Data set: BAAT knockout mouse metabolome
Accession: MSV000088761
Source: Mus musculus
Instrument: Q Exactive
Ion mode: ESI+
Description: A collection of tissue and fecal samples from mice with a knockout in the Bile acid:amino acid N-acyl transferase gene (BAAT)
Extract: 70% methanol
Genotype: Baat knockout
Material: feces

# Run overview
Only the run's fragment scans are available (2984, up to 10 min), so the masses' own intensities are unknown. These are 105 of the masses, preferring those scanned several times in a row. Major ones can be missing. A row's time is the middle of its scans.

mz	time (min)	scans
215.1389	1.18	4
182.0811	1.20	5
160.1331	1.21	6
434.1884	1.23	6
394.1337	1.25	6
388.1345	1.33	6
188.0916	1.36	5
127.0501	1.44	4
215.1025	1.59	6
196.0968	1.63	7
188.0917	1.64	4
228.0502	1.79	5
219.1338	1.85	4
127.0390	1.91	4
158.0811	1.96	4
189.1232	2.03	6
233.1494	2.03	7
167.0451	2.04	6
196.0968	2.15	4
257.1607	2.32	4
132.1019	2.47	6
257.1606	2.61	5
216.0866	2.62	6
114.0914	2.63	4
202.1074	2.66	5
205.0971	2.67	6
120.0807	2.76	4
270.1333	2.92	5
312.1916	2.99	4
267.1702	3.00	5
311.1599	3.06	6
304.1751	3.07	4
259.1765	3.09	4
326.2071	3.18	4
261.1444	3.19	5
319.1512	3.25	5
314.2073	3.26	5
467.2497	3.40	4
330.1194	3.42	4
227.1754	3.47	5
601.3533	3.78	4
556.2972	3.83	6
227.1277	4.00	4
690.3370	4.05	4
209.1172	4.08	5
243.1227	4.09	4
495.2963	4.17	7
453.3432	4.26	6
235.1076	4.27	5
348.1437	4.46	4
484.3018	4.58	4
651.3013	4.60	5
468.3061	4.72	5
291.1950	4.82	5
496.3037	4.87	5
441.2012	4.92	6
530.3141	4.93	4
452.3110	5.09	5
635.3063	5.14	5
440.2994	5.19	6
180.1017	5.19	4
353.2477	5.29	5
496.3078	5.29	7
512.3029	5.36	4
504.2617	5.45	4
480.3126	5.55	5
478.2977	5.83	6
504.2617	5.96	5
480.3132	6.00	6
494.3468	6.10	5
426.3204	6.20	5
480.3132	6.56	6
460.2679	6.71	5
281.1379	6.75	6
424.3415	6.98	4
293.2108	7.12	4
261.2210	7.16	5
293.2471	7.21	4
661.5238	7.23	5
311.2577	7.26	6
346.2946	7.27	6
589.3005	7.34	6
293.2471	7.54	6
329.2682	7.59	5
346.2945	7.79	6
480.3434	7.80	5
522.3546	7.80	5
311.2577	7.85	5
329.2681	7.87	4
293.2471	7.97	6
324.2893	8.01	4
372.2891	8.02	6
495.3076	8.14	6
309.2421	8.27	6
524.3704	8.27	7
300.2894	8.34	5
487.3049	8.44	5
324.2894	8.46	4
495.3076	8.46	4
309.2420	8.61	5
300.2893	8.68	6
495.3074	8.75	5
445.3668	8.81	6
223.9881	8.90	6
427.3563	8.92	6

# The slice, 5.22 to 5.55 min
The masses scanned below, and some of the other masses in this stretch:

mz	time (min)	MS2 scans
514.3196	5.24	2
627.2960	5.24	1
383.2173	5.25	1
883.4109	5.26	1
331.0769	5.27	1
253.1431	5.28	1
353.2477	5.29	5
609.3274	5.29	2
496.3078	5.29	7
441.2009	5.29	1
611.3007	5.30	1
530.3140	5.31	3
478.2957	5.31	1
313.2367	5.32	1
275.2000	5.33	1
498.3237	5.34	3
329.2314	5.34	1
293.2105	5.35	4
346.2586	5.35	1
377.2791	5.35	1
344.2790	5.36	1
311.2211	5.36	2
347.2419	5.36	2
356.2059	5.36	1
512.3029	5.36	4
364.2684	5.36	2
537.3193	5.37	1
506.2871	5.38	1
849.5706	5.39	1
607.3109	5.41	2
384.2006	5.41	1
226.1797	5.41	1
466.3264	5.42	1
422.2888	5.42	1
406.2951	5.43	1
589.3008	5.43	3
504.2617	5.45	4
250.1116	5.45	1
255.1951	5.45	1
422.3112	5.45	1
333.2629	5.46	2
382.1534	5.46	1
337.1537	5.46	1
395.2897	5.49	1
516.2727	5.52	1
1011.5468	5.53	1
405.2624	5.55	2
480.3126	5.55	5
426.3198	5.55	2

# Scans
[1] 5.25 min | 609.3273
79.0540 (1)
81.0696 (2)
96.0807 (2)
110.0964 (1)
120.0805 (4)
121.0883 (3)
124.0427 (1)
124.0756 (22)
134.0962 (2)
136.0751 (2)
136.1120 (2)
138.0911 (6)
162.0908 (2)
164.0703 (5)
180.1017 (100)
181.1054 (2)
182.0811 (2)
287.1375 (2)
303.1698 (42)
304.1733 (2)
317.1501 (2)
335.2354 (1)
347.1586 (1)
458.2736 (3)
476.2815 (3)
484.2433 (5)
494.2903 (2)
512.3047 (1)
Ion C33H45N4O7+, likely [M+H]+ of C33H44N4O7; structure open. Class: Tetrapyrroles and derivatives.
Peak assignments:
484.2433 C26H34N3O6+ (C7H11NO lost)
303.1698 C17H23N2O3+
180.1017 C10H14NO2+
164.0703 C9H10NO2+
138.0911 C8H12NO+
124.0756 C7H10NO+
120.0805 C8H10N+

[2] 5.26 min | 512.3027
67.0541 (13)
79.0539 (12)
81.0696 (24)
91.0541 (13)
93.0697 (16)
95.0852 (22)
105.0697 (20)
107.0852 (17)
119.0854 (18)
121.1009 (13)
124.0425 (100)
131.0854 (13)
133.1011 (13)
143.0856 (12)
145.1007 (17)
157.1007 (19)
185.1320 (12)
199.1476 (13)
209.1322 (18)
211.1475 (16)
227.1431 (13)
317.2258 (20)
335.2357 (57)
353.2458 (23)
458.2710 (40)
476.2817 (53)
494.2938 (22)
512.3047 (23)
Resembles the [M+H]+ spectrum of (((3a,7a)-3,7-dihydroxy-12-oxo-24-oxocholan-24-yl)amino)ethanesulfonic acid (CC(CCC(=O)NCCS(=O)(=O)O)C1CCC2C3C(O)CC4CC(O)CCC4(C)C3CC(=O)C12C, m/z 514.2833); the precursor differs by +CH2 -O. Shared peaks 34, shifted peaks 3. Ion C27H46NO6S+, neutral C27H45NO6S. The link is tentative.
Peak assignments:
512.3047 C27H46NO6S+ precursor
353.2458 C24H33O2+
335.2357 C24H31O+
317.2258 C24H29+
227.1431 C16H19O+
211.1475 C16H19+
209.1322 C16H17+
199.1476 C15H19+
185.1320 C14H17+
157.1007 C12H13+
145.1007 C11H13+
143.0856 C11H11+
133.1011 C10H13+
131.0854 C10H11+
124.0425 C3H10NO2S+
119.0854 C9H11+
107.0852 C8H11+
105.0697 C8H9+
95.0852 C7H11+
93.0697 C7H9+
81.0696 C6H9+
79.0539 C6H7+
67.0541 C5H7+

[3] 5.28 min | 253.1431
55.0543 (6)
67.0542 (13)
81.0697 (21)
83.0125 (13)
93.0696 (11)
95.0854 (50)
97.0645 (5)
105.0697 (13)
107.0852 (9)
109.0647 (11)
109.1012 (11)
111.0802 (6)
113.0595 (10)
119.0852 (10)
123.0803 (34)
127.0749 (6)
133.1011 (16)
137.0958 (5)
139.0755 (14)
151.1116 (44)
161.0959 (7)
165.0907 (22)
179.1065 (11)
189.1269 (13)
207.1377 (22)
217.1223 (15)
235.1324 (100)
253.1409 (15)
Ion C14H21O4+, likely [M+H]+ of C14H20O4; structure open.
Peak assignments:
253.1409 C14H21O4+ precursor
235.1324 C14H19O3+ (H2O lost)
217.1223 C14H17O2+ (2 H2O lost)
207.1377 C13H19O2+ (CH2O2 lost)
189.1269 C13H17O+ (CH2O2 + H2O lost)
179.1065 C11H15O2+ (C3H6O2 lost)
165.0907 C10H13O2+ (C4H8O2 lost)
161.0959 C11H13O+ (C3H8O3 lost)
151.1116 C10H15O+ (C4H6O3 lost)
139.0755 C8H11O2+ (C6H10O2 lost)
137.0958 C9H13O+ (C5H8O3 lost)
133.1011 C10H13+ (C4H8O4 lost)
127.0749 C7H11O2+ (C7H10O2 lost)
123.0803 C8H11O+ (C6H10O3 lost)
119.0852 C9H11+ (C5H10O4 lost)
113.0595 C6H9O2+ (C8H12O2 lost)
111.0802 C7H11O+ (C7H10O3 lost)
109.1012 C8H13+ (C6H8O4 lost)
109.0647 C7H9O+ (C7H12O3 lost)
107.0852 C8H11+ (C6H10O4 lost)
105.0697 C8H9+ (C6H12O4 lost)
97.0645 C6H9O+ (C8H12O3 lost)
95.0854 C7H11+ (C7H10O4 lost)
93.0696 C7H9+ (C7H12O4 lost)
83.0125 C4H3O2+ (C10H18O2 lost)
81.0697 C6H9+ (C8H12O4 lost)
67.0542 C5H7+ (C9H14O4 lost)
55.0543 C4H7+ (C10H14O4 lost)
Ranked candidates for C14H20O4 [M+H]+:
4-hydroxy-3,5-dimethyl-5-[(E)-3-oxooct-6-enyl]furan-2-one, CC=CCCC(=O)CCC1(C)OC(=O)C(C)=C1O: 0.24
CC1=CC(C)C(C)C(C)(C(=O)C(C)C(=O)O)C1=O: 0.05
Chaetolactone, CCCC1(C2=C(C)C(=O)C(C)C2)OC(=O)CC1O: 0.03
other: 0.68

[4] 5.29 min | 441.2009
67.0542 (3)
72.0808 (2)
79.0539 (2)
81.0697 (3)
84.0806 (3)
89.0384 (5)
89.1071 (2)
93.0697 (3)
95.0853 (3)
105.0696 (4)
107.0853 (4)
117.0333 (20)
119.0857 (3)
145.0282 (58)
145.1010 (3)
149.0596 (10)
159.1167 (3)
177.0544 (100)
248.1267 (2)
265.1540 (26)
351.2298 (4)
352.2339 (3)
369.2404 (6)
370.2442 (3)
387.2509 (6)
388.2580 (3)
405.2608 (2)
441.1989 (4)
[M+H]+ of C24H28N2O6, probably Diferuloyl putrescine, COc1cc(C=CC(=O)NCCCCNC(=O)C=Cc2ccc(O)c(OC)c2)ccc1O. Class: Cinnamic acids and derivatives.
Peak assignments:
441.1989 C24H29N2O6+ precursor
265.1540 C14H21N2O3+ (*NCCCCNC(=O)C=Cc1ccc(O)c(OC)c1)
177.0544 C10H9O3+ feruloyl acylium
149.0596 C9H9O2+ (*C=Cc1ccc(O)c(OC)c1)
145.0282 C9H5O2+
117.0333 C8H5O+
89.0384 C7H5+
Ranked candidates for C24H28N2O6 [M+H]+:
Diferuloyl putrescine, COc1cc(C=CC(=O)NCCCCNC(=O)C=Cc2ccc(O)c(OC)c2)ccc1O: 0.84
other: 0.16

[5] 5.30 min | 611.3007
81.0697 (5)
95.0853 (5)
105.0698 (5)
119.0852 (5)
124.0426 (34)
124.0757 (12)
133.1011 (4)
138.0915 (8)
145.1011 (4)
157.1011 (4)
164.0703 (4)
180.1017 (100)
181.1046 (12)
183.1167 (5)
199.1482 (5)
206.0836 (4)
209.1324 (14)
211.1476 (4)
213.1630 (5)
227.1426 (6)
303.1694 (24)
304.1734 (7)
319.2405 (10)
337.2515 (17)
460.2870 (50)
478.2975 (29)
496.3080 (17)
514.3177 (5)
By mass alone: 138.0915 C8H12NO+, 124.0757 C7H10NO+, 119.0852 C9H11+. No confident formula. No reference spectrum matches.

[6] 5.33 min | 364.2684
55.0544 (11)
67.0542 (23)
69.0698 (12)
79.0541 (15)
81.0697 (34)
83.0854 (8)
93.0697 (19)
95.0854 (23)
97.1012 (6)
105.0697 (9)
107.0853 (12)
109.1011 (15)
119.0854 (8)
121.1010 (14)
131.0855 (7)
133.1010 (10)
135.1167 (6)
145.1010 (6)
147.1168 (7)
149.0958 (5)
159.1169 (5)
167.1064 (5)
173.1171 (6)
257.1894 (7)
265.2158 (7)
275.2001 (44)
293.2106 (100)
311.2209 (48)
Ion C18H38NO6+, likely [M+NH4]+ of C18H34O6; structure open. Class: Fatty Acyls.
Peak assignments:
311.2209 C18H31O4+ (2 H2O + NH3 lost)
293.2106 C18H29O3+
275.2001 C18H27O2+
265.2158 C17H29O2+
173.1171 C9H17O3+ (C9H21NO3 lost)
167.1064 C10H15O2+
159.1169 C12H15+
149.0958 C10H13O+
147.1168 C11H15+
145.1010 C11H13+
135.1167 C10H15+
133.1010 C10H13+
131.0855 C10H11+
119.0854 C9H11+
109.1011 C8H13+
107.0853 C8H11+
105.0697 C8H9+
97.1012 C7H13+
95.0854 C7H11+
93.0697 C7H9+
83.0854 C6H11+
81.0697 C6H9+
79.0541 C6H7+
69.0698 C5H9+
67.0542 C5H7+
55.0544 C4H7+
Ranked candidates for C18H34O6 [M+NH4]+:
Phloionic acid, O=C(O)CCCCCCCC(O)C(O)CCCCCCCC(=O)O: 0.46
other: 0.54

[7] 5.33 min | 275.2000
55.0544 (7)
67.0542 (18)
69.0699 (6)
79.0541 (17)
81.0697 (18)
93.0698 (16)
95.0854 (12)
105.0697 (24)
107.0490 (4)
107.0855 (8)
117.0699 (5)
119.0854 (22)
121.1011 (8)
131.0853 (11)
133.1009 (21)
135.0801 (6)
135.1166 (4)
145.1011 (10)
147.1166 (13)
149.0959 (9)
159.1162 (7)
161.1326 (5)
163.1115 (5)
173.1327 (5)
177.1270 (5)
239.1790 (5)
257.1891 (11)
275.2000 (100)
The ion is C18H27O2+. Class: Fatty Acyls. Possibly formed in the source.
Peak assignments:
275.2000 C18H27O2+ precursor
257.1891 C18H25O+ (H2O lost)
239.1790 C18H23+ (2 H2O lost)
177.1270 C12H17O+ (C6H10O lost)
173.1327 C13H17+ (C5H10O2 lost)
163.1115 C11H15O+ (C7H12O lost)
161.1326 C12H17+ (C6H10O2 lost)
159.1162 C12H15+ (C6H12O2 lost)
149.0959 C10H13O+ (C8H14O lost)
147.1166 C11H15+ (C7H12O2 lost)
145.1011 C11H13+ (C7H14O2 lost)
135.1166 C10H15+ (C8H12O2 lost)
135.0801 C9H11O+ (C9H16O lost)
133.1009 C10H13+ (C8H14O2 lost)
131.0853 C10H11+ (C8H16O2 lost)
119.0854 C9H11+ (C9H16O2 lost)
117.0699 C9H9+ (C9H18O2 lost)
107.0855 C8H11+ (C10H16O2 lost)
107.0490 C7H7O+ (C11H20O lost)
105.0697 C8H9+ (C10H18O2 lost)
95.0854 C7H11+ (C11H16O2 lost)
93.0698 C7H9+ (C11H18O2 lost)
81.0697 C6H9+ (C12H18O2 lost)
79.0541 C6H7+ (C12H20O2 lost)
69.0699 C5H9+
67.0542 C5H7+
55.0544 C4H7+

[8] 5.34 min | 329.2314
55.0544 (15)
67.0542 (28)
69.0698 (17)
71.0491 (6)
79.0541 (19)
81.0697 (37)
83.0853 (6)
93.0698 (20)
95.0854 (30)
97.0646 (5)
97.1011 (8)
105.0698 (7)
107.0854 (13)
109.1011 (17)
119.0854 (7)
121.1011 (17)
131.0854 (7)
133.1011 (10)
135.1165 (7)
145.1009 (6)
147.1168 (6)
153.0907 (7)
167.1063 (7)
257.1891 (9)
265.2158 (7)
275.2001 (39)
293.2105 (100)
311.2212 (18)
Appears at about the same time as scan 6, and the two masses fit one molecule, C18H34O6, as [M+NH4]+ there and [M+H-H2O]+ here. That would make the ion C18H33O5+.
Peak assignments:
311.2212 C18H31O4+ (H2O lost)
293.2105 C18H29O3+ (2 H2O lost)
275.2001 C18H27O2+ (3 H2O lost)
265.2158 C17H29O2+ (CH2O2 + H2O lost)
257.1891 C18H25O+
167.1063 C10H15O2+ (C8H18O3 lost)
153.0907 C9H13O2+ (C9H20O3 lost)
147.1168 C11H15+
145.1009 C11H13+
135.1165 C10H15+ (C8H18O5 lost)
133.1011 C10H13+
131.0854 C10H11+
119.0854 C9H11+
109.1011 C8H13+
107.0854 C8H11+
105.0698 C8H9+
97.1011 C7H13+
97.0646 C6H9O+
95.0854 C7H11+
93.0698 C7H9+
83.0853 C6H11+
81.0697 C6H9+
79.0541 C6H7+
71.0491 C4H7O+
69.0698 C5H9+
67.0542 C5H7+
55.0544 C4H7+

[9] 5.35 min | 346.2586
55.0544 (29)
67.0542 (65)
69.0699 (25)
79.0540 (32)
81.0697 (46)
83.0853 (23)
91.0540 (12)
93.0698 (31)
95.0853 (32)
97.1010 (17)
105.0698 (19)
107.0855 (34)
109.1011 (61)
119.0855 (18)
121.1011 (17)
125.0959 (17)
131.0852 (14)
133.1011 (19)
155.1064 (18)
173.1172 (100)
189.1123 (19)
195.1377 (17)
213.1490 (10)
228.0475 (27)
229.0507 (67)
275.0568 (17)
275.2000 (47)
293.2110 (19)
Ion C18H36NO5+, likely [M+NH4]+ of C18H32O5; structure open. Class: Fatty Acyls.
Peak assignments:
293.2110 C18H29O3+ (2 H2O + NH3 lost)
275.2000 C18H27O2+
213.1490 C12H21O3+ (C6H15NO2 lost)
189.1123 C9H17O4+ (C9H19NO lost)
173.1172 C9H17O3+ (C9H19NO2 lost)
155.1064 C9H15O2+ (C9H21NO3 lost)
133.1011 C10H13+
131.0852 C10H11+
125.0959 C8H13O+
119.0855 C9H11+
109.1011 C8H13+
107.0855 C8H11+
105.0698 C8H9+
97.1010 C7H13+
95.0853 C7H11+
93.0698 C7H9+
91.0540 C7H7+
83.0853 C6H11+
81.0697 C6H9+
79.0540 C6H7+
69.0699 C5H9+
67.0542 C5H7+
55.0544 C4H7+

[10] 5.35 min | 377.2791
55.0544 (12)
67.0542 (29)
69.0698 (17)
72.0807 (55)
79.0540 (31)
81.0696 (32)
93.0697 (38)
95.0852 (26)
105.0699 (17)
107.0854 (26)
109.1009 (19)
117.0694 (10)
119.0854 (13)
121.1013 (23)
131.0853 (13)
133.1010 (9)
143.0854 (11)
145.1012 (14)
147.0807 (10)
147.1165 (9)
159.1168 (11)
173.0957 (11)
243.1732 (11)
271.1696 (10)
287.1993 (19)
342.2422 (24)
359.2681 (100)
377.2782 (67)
Tentative composition C22H37N2O3+. A better scan would help confirm this.
Peak assignments:
377.2782 C22H37N2O3+ precursor
359.2681 C22H35N2O2+ (H2O lost)
342.2422 C22H32NO2+ (H2O + NH3 lost)
287.1993 C19H27O2+ (C3H10N2O lost)
243.1732 C17H23O+ (C5H14N2O2 lost)
173.0957 C12H13O+
159.1168 C12H15+
147.1165 C11H15+
147.0807 C10H11O+
145.1012 C11H13+
143.0854 C11H11+
133.1010 C10H13+
131.0853 C10H11+
119.0854 C9H11+
117.0694 C9H9+
109.1009 C8H13+
107.0854 C8H11+
105.0699 C8H9+
95.0852 C7H11+
93.0697 C7H9+
81.0696 C6H9+
79.0540 C6H7+
72.0807 C4H10N+
69.0698 C5H9+
67.0542 C5H7+
55.0544 C4H7+

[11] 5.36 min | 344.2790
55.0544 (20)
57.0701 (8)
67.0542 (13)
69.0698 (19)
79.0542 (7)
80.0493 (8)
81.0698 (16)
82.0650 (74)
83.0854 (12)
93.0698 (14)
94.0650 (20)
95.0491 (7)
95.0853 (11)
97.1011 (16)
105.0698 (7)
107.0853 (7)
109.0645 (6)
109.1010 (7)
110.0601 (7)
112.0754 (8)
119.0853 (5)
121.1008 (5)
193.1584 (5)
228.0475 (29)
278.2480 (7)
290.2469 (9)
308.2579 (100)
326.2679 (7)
The ion is C19H38NO4+.
Peak assignments:
326.2679 C19H36NO3+ (H2O lost)
308.2579 C19H34NO2+ (2 H2O lost)
290.2469 C19H32NO+ (3 H2O lost)
278.2480 C18H32NO+
119.0853 C9H11+
112.0754 C6H10NO+
110.0601 C6H8NO+
109.1010 C8H13+
109.0645 C7H9O+
107.0853 C8H11+
105.0698 C8H9+
97.1011 C7H13+
95.0853 C7H11+
95.0491 C6H7O+
94.0650 C6H8N+
93.0698 C7H9+
83.0854 C6H11+
82.0650 C5H8N+
81.0698 C6H9+
80.0493 C5H6N+
79.0542 C6H7+
69.0698 C5H9+
67.0542 C5H7+
57.0701 C4H9+
55.0544 C4H7+

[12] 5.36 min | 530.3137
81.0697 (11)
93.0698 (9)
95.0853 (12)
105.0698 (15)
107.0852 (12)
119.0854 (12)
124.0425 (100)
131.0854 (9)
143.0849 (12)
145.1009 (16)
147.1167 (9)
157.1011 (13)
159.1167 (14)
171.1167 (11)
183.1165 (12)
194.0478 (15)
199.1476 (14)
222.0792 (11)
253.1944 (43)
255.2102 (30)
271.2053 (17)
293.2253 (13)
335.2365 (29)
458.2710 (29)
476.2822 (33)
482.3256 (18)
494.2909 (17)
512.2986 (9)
Ion C27H48NO7S+, likely [M+H]+ of C27H47NO7S; structure open. Class: Steroids and steroid derivatives.
Peak assignments:
494.2909 C27H44NO5S+ (2 H2O lost)
476.2822 C27H42NO4S+ (3 H2O lost)
458.2710 C27H40NO3S+
335.2365 C24H31O+
271.2053 C19H27O+
255.2102 C19H27+
253.1944 C19H25+
222.0792 C8H16NO4S+
199.1476 C15H19+
194.0478 C6H12NO4S+
183.1165 C14H15+
171.1167 C13H15+
159.1167 C12H15+
157.1011 C12H13+
147.1167 C11H15+
145.1009 C11H13+
143.0849 C11H11+
131.0854 C10H11+
124.0425 C3H10NO2S+
119.0854 C9H11+
107.0852 C8H11+
105.0698 C8H9+
95.0853 C7H11+
93.0698 C7H9+
81.0697 C6H9+

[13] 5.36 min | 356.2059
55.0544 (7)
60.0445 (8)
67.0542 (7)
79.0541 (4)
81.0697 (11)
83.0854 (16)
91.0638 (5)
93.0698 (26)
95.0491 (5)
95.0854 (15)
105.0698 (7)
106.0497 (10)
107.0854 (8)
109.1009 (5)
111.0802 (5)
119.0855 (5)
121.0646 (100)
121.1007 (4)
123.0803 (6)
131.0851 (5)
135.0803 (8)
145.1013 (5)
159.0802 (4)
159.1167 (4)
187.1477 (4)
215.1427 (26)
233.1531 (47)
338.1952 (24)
The ion is C18H30NO6+.
Peak assignments:
338.1952 C18H28NO5+ (H2O lost)
233.1531 C15H21O2+ (C3H9NO4 lost)
215.1427 C15H19O+
187.1477 C14H19+ (C4H11NO6 lost)
159.1167 C12H15+ (C6H15NO6 lost)
159.0802 C11H11O+
145.1013 C11H13+
135.0803 C9H11O+
131.0851 C10H11+
123.0803 C8H11O+
121.0646 C8H9O+
119.0855 C9H11+
111.0802 C7H11O+
109.1009 C8H13+
107.0854 C8H11+
106.0497 C3H8NO3+
105.0698 C8H9+
95.0854 C7H11+
95.0491 C6H7O+
93.0698 C7H9+
83.0854 C6H11+
81.0697 C6H9+
67.0542 C5H7+
60.0445 C2H6NO+
55.0544 C4H7+

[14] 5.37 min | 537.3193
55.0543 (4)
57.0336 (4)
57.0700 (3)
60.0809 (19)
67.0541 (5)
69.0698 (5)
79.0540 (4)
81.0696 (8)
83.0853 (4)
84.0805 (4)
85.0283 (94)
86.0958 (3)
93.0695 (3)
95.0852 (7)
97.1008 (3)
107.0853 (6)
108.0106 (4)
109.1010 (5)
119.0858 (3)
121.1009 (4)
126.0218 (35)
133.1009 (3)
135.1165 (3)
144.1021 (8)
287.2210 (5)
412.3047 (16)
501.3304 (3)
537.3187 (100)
Ion C25H49N2O8S+, likely [M+H]+ of C25H48N2O8S; structure open. Class: Fatty Acyls.
Peak assignments:
537.3187 C25H49N2O8S+ precursor
412.3047 C23H42NO5+ (C2H7NO3S lost)
287.2210 C16H31O4+
144.1021 C7H14NO2+
126.0218 C2H8NO3S+
109.1010 C8H13+
107.0853 C8H11+
95.0852 C7H11+
85.0283 C4H5O2+
84.0805 C5H10N+
81.0696 C6H9+
79.0540 C6H7+
69.0698 C5H9+
67.0541 C5H7+
60.0809 C3H10N+
57.0336 C3H5O+
55.0543 C4H7+
Ranked candidates for C25H48N2O8S [M+H]+:
C[N+](C)(C)CC(CC(=O)[O-])OC(=O)CCCCCCCCCCCCCCC(=O)NCCS(=O)(=O)O (in silico): 0.21
other: 0.79

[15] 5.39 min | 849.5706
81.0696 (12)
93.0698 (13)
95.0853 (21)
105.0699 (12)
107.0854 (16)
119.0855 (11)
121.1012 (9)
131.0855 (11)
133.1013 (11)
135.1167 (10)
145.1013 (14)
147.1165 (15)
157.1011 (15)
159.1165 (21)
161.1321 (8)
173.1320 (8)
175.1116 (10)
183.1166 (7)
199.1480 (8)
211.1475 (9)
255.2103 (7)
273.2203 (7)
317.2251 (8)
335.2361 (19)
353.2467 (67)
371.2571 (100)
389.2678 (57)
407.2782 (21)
The ion is C48H81O12+. Class: Steroids and steroid derivatives.
Peak assignments:
407.2782 C24H39O5+
389.2678 C24H37O4+
371.2571 C24H35O3+
353.2467 C24H33O2+
335.2361 C24H31O+
317.2251 C24H29+
273.2203 C19H29O+
255.2103 C19H27+
211.1475 C16H19+
199.1480 C15H19+
183.1166 C14H15+
175.1116 C12H15O+
173.1320 C13H17+
161.1321 C12H17+
159.1165 C12H15+
157.1011 C12H13+
147.1165 C11H15+
145.1013 C11H13+
135.1167 C10H15+
133.1013 C10H13+
131.0855 C10H11+
119.0855 C9H11+
107.0854 C8H11+
105.0699 C8H9+
95.0853 C7H11+
93.0698 C7H9+
81.0696 C6H9+

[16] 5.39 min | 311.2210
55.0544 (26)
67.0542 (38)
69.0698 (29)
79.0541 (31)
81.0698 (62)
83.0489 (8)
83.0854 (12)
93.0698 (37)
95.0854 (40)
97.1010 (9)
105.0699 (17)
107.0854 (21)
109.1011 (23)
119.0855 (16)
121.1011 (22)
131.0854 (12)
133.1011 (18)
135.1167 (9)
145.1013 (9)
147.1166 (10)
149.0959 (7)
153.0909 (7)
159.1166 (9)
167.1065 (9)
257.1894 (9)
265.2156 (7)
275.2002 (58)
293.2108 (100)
Appears at about the same time as scan 6, and the two masses fit one molecule, C18H34O6, as [M+NH4]+ there and [M+H-2H2O]+ here. So this ion is probably C18H31O4+.
Peak assignments:
293.2108 C18H29O3+ (H2O lost)
275.2002 C18H27O2+ (2 H2O lost)
265.2156 C17H29O2+ (CH2O2 lost)
257.1894 C18H25O+ (3 H2O lost)
167.1065 C10H15O2+ (C8H16O2 lost)
159.1166 C12H15+
153.0909 C9H13O2+ (C9H18O2 lost)
149.0959 C10H13O+ (C8H18O3 lost)
147.1166 C11H15+ (C7H16O4 lost)
145.1013 C11H13+
135.1167 C10H15+ (C8H16O4 lost)
133.1011 C10H13+ (C8H18O4 lost)
131.0854 C10H11+
119.0855 C9H11+ (C9H20O4 lost)
109.1011 C8H13+
107.0854 C8H11+
105.0699 C8H9+
97.1010 C7H13+
95.0854 C7H11+
93.0698 C7H9+
83.0854 C6H11+
83.0489 C5H7O+
81.0698 C6H9+
79.0541 C6H7+
69.0698 C5H9+
67.0542 C5H7+
55.0544 C4H7+

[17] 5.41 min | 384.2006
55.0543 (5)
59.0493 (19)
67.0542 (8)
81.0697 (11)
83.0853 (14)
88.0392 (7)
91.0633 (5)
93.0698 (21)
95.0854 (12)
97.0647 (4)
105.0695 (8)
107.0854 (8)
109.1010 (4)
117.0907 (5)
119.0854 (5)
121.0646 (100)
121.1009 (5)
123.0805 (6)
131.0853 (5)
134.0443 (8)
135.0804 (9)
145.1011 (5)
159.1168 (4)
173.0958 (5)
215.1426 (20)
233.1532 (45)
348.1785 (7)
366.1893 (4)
Tentative composition C19H30NO7+.
Peak assignments:
366.1893 C19H28NO6+ (H2O lost)
348.1785 C19H26NO5+ (2 H2O lost)
233.1532 C15H21O2+ (C4H9NO5 lost)
215.1426 C15H19O+ (C4H11NO6 lost)
173.0958 C12H13O+
145.1011 C11H13+
135.0804 C9H11O+
134.0443 C4H8NO4+
131.0853 C10H11+
123.0805 C8H11O+
121.0646 C8H9O+
119.0854 C9H11+
117.0907 C6H13O2+
109.1010 C8H13+
107.0854 C8H11+
105.0695 C8H9+
97.0647 C6H9O+
95.0854 C7H11+
93.0698 C7H9+
88.0392 C3H6NO2+
83.0853 C6H11+
81.0697 C6H9+
67.0542 C5H7+
59.0493 C3H7O+
55.0543 C4H7+

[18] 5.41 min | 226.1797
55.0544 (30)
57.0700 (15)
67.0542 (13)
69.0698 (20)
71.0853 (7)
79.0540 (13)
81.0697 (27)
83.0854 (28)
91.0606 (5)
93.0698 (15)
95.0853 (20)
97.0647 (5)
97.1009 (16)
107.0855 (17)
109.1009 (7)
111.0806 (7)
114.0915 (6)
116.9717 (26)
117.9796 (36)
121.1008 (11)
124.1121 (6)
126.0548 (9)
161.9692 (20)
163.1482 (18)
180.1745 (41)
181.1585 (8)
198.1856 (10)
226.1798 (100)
Tentative composition C13H24NO2+.
Peak assignments:
226.1798 C13H24NO2+ precursor
198.1856 C12H24NO+ (CO lost)
181.1585 C12H21O+ (CH3NO lost)
180.1745 C12H22N+ (CH2O2 lost)
163.1482 C12H19+ (CH5NO2 lost)
126.0548 C6H8NO2+ (C7H16 lost)
124.1121 C8H14N+ (C5H10O2 lost)
114.0915 C6H12NO+ (C7H12O lost)
111.0806 C7H11O+ (C6H13NO lost)
109.1009 C8H13+ (C5H11NO2 lost)
107.0855 C8H11+ (C5H13NO2 lost)
97.1009 C7H13+ (C6H11NO2 lost)
97.0647 C6H9O+ (C7H15NO lost)
95.0853 C7H11+ (C6H13NO2 lost)
93.0698 C7H9+ (C6H15NO2 lost)
83.0854 C6H11+ (C7H13NO2 lost)
81.0697 C6H9+ (C7H15NO2 lost)
79.0540 C6H7+ (C7H17NO2 lost)
71.0853 C5H11+ (C8H13NO2 lost)
69.0698 C5H9+ (C8H15NO2 lost)
67.0542 C5H7+ (C8H17NO2 lost)
57.0700 C4H9+ (C9H15NO2 lost)
55.0544 C4H7+ (C9H17NO2 lost)
Ranked candidates for C13H25NO3 [M+H-H2O]+:
13-amino-13-oxotridecanoic acid, NC(=O)CCCCCCCCCCCC(=O)O (in silico): 0.11
other: 0.89

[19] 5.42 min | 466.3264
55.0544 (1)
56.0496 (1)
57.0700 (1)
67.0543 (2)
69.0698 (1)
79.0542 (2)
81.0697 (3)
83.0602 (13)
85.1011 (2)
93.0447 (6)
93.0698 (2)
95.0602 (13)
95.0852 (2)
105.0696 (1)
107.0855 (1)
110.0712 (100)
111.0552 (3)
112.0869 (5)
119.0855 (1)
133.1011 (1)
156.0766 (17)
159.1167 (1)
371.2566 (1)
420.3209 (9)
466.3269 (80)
The ion is C25H44N3O5+.
Peak assignments:
466.3269 C25H44N3O5+ precursor
420.3209 C24H42N3O3+ (CH2O2 lost)
156.0766 C6H10N3O2+
112.0869 C5H10N3+
110.0712 C5H8N3+
95.0602 C5H7N2+
93.0447 C5H5N2+
83.0602 C4H7N2+

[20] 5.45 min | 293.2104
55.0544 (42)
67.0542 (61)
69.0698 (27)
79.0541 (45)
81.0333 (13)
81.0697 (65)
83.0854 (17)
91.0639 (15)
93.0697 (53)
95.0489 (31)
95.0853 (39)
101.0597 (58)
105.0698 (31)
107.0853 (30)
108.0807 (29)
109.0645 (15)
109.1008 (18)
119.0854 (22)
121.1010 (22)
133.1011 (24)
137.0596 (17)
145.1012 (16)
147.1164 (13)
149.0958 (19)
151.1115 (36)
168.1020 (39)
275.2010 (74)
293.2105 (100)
Comes out with scan 9, and the two masses fit one molecule, C18H32O5, as [M+NH4]+ there and [M+H-2H2O]+ here. That would make the ion C18H29O3+.
Peak assignments:
293.2105 C18H29O3+ precursor
275.2010 C18H27O2+ (H2O lost)
151.1115 C10H15O+ (C8H14O2 lost)
149.0958 C10H13O+ (C8H16O2 lost)
147.1164 C11H15+ (C7H14O3 lost)
145.1012 C11H13+ (C7H16O3 lost)
137.0596 C8H9O2+ (C10H20O lost)
133.1011 C10H13+ (C8H16O3 lost)
119.0854 C9H11+ (C9H18O3 lost)
109.1008 C8H13+ (C10H16O3 lost)
109.0645 C7H9O+ (C11H20O2 lost)
107.0853 C8H11+ (C10H18O3 lost)
105.0698 C8H9+ (C10H20O3 lost)
101.0597 C5H9O2+ (C13H20O lost)
95.0853 C7H11+ (C11H18O3 lost)
95.0489 C6H7O+ (C12H22O2 lost)
93.0697 C7H9+
83.0854 C6H11+
81.0697 C6H9+
81.0333 C5H5O+
79.0541 C6H7+
69.0698 C5H9+
67.0542 C5H7+
55.0544 C4H7+

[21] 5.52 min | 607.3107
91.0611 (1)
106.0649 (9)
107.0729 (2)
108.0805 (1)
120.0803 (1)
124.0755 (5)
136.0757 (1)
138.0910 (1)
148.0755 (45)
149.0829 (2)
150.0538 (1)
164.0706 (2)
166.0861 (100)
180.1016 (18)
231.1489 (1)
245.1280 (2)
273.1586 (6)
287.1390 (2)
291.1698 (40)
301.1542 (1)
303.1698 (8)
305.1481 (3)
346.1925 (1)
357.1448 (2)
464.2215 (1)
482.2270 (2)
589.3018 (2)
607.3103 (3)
The ion is C33H43N4O7+. Class: Tetrapyrroles and derivatives.
Peak assignments:
607.3103 C33H43N4O7+ precursor
303.1698 C17H23N2O3+
291.1698 C16H23N2O3+
273.1586 C16H21N2O2+
180.1016 C10H14NO2+
166.0861 C9H12NO2+
148.0755 C9H10NO+
124.0755 C7H10NO+
106.0649 C7H8N+

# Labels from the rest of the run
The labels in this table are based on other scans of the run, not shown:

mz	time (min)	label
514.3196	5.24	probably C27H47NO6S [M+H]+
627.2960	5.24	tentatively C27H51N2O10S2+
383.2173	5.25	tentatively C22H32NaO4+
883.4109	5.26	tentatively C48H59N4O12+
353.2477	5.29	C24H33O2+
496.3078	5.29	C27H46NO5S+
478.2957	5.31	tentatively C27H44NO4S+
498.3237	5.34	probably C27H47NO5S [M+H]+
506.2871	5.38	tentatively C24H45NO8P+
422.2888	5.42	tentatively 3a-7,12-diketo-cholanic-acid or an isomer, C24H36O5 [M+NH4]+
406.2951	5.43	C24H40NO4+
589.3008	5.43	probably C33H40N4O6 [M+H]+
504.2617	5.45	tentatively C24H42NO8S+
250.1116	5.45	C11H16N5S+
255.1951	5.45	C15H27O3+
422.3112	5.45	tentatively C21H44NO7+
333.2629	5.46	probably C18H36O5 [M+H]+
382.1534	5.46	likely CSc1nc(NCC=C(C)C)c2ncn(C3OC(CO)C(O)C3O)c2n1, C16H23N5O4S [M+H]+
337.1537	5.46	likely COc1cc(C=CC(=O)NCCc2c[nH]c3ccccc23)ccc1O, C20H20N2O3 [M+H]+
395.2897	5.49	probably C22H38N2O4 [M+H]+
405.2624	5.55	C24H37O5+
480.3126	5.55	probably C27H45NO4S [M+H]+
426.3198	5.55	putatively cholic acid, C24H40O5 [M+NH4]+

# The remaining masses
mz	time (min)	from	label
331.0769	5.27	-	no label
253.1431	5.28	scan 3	probably C14H20O4 [M+H]+
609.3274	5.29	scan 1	probably C33H44N4O7 [M+H]+
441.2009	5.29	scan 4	likely Diferuloyl putrescine, C24H28N2O6 [M+H]+
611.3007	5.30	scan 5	no label
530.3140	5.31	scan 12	probably C27H47NO7S [M+H]+
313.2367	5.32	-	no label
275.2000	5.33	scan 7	C18H27O2+
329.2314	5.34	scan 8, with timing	probably [M+H-H2O]+ of the molecule that gives 364.2684 (C18H34O6)
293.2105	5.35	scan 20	C18H29O3+
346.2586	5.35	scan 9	probably C18H32O5 [M+NH4]+
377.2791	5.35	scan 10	tentatively C22H37N2O3+
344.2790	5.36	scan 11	C19H38NO4+
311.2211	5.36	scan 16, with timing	probably [M+H-2H2O]+ of the molecule that gives 364.2684 (C18H34O6)
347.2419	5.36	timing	probably [M+H]+ of the molecule that gives 364.2684 (C18H34O6)
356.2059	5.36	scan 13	C18H30NO6+
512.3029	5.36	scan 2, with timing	probably [M+H-H2O]+ of the molecule that gives 530.3140 (C27H47NO7S)
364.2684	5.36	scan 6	probably C18H34O6 [M+NH4]+
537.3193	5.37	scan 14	probably C25H48N2O8S [M+H]+
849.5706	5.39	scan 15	C48H81O12+
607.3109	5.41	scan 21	C33H43N4O7+
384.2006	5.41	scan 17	tentatively C19H30NO7+
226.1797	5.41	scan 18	tentatively C13H24NO2+
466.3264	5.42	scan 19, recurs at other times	C25H44N3O5+ (perhaps background, or a peak's tail)
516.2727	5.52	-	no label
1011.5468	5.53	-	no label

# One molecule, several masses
- At 5.31 min, 2 masses probably come from one molecule, C27H47NO7S: 530.3140 [M+H]+ and 512.3029 [M+H-H2O]+.
- At 5.36 min, 4 masses probably come from one molecule, C18H34O6: 364.2684 [M+NH4]+, 347.2419 [M+H]+, 329.2314 [M+H-H2O]+ and 311.2211 [M+H-2H2O]+.